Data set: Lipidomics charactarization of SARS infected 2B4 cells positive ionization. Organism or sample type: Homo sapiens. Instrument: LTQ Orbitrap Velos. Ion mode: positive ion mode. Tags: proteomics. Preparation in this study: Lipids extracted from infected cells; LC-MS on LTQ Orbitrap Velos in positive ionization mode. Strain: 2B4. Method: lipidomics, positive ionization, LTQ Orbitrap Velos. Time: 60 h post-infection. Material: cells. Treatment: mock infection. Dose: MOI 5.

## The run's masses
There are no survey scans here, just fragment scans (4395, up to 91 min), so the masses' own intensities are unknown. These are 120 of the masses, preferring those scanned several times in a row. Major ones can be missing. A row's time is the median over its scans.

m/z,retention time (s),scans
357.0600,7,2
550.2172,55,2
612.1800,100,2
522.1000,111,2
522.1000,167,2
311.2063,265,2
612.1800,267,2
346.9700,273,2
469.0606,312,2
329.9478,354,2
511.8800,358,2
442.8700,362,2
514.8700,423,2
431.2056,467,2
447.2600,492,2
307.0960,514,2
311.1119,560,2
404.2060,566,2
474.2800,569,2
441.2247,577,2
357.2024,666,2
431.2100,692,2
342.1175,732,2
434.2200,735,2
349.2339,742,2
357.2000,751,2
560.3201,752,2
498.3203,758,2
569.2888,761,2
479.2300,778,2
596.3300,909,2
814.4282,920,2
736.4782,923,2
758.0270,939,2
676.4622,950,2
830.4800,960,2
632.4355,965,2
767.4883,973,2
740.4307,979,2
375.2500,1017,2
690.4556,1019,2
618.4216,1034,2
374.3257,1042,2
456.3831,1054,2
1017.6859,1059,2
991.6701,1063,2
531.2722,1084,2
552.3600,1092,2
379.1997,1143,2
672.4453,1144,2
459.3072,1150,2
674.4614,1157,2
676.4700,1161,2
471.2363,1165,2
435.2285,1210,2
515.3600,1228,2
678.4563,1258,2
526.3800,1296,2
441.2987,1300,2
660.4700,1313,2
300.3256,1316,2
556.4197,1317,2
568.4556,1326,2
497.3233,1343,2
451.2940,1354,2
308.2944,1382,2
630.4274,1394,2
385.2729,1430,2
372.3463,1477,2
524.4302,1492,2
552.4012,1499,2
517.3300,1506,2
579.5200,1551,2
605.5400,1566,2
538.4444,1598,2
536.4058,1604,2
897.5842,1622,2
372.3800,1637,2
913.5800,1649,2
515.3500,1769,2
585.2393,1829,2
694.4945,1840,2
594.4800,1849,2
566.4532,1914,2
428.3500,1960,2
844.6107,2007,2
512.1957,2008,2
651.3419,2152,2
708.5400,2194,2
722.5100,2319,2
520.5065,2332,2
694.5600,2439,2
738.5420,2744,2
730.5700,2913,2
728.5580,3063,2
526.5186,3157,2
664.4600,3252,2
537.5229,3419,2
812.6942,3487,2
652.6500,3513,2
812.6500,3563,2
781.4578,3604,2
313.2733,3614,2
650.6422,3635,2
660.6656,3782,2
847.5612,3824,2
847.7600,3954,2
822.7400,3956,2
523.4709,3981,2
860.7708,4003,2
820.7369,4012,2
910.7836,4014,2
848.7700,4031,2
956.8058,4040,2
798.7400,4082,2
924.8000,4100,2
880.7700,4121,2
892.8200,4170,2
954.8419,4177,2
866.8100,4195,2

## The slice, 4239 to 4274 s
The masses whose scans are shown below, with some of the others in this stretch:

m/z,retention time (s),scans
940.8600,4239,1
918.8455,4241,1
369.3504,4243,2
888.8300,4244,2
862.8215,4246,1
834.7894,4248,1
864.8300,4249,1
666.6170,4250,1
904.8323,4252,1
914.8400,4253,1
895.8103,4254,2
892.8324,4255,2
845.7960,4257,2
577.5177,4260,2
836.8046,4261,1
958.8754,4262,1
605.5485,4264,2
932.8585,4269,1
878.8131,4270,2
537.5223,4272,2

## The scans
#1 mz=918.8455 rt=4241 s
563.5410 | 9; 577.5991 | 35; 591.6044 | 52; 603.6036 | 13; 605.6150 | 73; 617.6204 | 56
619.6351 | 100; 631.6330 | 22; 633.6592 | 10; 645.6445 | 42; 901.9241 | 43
Ion formula probably C58H112NO6+. A better scan would help confirm this.
Annotated peaks:
m/z 563.5410 C37H71O3+
m/z 591.6044 C40H79O2+
m/z 603.6036 C41H79O2+
m/z 617.6204 C42H81O2+
m/z 619.6351 C42H83O2+

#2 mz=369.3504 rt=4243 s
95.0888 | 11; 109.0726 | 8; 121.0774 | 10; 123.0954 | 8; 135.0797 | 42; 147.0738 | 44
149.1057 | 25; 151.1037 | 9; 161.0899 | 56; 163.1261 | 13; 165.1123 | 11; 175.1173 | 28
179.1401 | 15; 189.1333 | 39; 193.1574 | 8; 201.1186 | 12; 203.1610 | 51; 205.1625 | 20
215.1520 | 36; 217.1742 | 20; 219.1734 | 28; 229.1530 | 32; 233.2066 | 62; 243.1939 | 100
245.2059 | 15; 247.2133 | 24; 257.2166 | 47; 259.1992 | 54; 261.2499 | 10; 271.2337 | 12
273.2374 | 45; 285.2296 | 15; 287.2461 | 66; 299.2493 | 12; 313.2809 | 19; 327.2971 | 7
The ion is C27H45+. A better scan would help confirm this. Some main peaks are unassigned, so the spectrum may be mixed.

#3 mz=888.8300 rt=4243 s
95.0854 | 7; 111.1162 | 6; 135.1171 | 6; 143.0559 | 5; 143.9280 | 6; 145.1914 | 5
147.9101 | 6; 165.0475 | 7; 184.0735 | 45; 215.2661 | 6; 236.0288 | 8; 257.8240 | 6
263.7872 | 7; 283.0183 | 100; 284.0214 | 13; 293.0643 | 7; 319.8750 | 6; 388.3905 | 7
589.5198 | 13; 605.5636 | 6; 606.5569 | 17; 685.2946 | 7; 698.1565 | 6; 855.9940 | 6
By mass alone: 135.1171 C10H15+, 111.1162 C8H15+, 95.0854 C7H11+.

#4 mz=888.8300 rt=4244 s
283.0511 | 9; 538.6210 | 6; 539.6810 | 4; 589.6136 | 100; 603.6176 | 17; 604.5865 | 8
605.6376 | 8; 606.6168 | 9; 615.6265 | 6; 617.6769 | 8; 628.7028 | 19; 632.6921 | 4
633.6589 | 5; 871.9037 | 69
Ion formula probably C57H110NO5+. A better scan would help confirm this.

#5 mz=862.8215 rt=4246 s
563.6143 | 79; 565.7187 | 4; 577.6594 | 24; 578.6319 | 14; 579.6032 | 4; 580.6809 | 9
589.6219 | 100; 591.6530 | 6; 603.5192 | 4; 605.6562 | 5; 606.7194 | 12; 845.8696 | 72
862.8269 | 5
The ion is C55H108NO5+. A better scan would help confirm this. Some main peaks are unassigned, so the spectrum may be mixed.

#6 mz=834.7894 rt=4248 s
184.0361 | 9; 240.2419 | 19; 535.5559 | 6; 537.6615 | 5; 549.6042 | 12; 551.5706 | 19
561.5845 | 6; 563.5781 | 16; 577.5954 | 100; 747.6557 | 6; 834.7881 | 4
Ion formula probably C53H104NO5+.

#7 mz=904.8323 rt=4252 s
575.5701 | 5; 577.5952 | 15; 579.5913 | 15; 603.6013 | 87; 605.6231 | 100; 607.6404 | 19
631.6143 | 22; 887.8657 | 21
Ion formula probably C57H110NO6+. A better scan would help confirm this.

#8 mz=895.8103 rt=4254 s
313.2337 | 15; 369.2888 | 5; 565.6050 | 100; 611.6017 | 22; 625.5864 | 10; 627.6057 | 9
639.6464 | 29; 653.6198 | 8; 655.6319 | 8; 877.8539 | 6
The ion is C59H107O5+. A better scan would help confirm this. Some main peaks are unassigned, so the spectrum may be mixed.

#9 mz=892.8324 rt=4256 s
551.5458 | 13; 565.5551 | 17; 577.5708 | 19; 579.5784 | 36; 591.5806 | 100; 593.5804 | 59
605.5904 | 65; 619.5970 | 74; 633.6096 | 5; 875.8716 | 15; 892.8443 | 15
Ion formula probably C56H110NO6+. A better scan would help confirm this.

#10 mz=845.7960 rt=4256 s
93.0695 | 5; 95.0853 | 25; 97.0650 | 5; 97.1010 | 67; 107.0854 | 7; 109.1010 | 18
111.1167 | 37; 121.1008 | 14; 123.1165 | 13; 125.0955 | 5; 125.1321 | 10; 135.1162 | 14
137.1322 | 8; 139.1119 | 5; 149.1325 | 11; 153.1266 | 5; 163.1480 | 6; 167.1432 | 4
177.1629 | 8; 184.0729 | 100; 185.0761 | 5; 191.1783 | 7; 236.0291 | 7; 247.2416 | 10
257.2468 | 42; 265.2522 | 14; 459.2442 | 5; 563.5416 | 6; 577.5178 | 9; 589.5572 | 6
By mass alone: 163.1480 C12H19+, 149.1325 C11H17+, 137.1322 C10H17+, 135.1162 C10H15+, 125.1321 C9H17+, 123.1165 C9H15+, 121.1008 C9H13+, 111.1167 C8H15+, 109.1010 C8H13+, 107.0854 C8H11+, 97.1010 C7H13+, 97.0650 C6H9O+, 95.0853 C7H11+, 93.0695 C7H9+.

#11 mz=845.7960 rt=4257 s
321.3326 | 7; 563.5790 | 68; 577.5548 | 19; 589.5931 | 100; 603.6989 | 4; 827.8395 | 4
C55H105O5+; most likely C55H104O5 as [M+H]+. No structure assigned. A better scan would help confirm this.
Annotated peaks:
m/z 577.5548 C38H73O3+
m/z 589.5931 C40H77O2+

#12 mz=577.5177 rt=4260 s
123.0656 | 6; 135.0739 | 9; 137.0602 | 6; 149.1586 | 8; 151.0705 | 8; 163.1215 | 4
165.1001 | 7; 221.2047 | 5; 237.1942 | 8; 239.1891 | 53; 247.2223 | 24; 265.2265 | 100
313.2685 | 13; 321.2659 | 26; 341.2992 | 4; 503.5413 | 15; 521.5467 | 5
The ion is C37H69O4+. A better scan would help confirm this. Some main peaks are unassigned, so the spectrum may be mixed.

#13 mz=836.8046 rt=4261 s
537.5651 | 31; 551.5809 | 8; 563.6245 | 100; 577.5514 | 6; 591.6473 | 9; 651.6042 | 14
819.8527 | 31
Ion formula probably C53H106NO5+. A better scan would help confirm this.

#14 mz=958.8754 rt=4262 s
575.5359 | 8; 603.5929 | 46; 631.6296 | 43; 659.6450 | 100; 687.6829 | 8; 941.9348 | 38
The ion is C61H116NO6+. A better scan would help confirm this.

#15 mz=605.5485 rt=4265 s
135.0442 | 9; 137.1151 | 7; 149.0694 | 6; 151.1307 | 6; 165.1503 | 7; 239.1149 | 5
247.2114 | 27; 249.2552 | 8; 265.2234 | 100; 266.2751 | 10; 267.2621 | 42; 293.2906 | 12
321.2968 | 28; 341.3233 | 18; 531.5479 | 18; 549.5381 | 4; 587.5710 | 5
The ion is C39H73O4+. A better scan would help confirm this. Some main peaks are unassigned, so the spectrum may be mixed.

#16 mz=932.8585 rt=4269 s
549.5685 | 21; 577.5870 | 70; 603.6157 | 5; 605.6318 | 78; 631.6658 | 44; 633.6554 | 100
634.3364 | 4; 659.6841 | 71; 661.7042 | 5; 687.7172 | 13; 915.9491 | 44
Ion formula probably C59H114NO6+.

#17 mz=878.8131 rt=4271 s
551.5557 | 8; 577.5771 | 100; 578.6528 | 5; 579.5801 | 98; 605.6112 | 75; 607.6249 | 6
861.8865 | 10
The ion is C55H108NO6+. Likely class: Glycerolipids. A better scan would help confirm this.

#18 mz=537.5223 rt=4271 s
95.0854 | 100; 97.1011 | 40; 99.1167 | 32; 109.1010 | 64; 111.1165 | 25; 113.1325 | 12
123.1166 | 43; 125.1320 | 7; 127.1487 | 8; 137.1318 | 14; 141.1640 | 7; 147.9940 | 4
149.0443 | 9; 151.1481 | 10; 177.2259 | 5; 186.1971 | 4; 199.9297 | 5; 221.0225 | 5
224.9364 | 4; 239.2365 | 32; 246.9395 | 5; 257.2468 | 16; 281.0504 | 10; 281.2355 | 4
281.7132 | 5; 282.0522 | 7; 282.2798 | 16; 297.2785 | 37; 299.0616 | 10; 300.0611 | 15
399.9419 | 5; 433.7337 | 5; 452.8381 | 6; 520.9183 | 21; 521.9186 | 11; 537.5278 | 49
Candidate ion formulas, none certain: C35H69O3+ 0.69. Top candidate: [M+H]+ of C35H68O3. If C35H69O3+: fragment formulas: 297.2785 C19H37O2+, 257.2468 C16H33O2+, 239.2365 C16H31O+, 151.1481 C11H19+, 141.1640 C10H21+, 137.1318 C10H17+, 127.1487 C9H19+, 125.1320 C9H17+, 123.1166 C9H15+, 113.1325 C8H17+, 111.1165 C8H15+, 109.1010 C8H13+, 99.1167 C7H15+, 97.1011 C7H13+, 95.0854 C7H11+.

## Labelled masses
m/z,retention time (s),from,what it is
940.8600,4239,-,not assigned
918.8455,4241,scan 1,tentatively C58H112NO6+
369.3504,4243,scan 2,probably C27H45+ (the spectrum may be mixed)
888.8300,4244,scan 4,tentatively C57H110NO5+
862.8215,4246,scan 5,probably C55H108NO5+ (the spectrum may be mixed)
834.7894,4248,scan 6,tentatively C53H104NO5+
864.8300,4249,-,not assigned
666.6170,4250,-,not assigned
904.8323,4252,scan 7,tentatively C57H110NO6+
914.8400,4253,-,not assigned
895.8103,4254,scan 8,probably C59H107O5+ (the spectrum may be mixed)
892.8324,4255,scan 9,tentatively C56H110NO6+
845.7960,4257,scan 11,probably C55H104O5 [M+H]+
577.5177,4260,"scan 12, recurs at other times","probably C37H69O4+ (the spectrum may be mixed) (perhaps background, or a peak's tail)"
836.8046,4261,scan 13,tentatively C53H106NO5+
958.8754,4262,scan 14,probably C61H116NO6+
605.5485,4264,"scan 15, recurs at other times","probably C39H73O4+ (the spectrum may be mixed) (perhaps background, or a peak's tail)"
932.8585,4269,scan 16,tentatively C59H114NO6+
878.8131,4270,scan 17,probably C55H108NO6+
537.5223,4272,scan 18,not assigned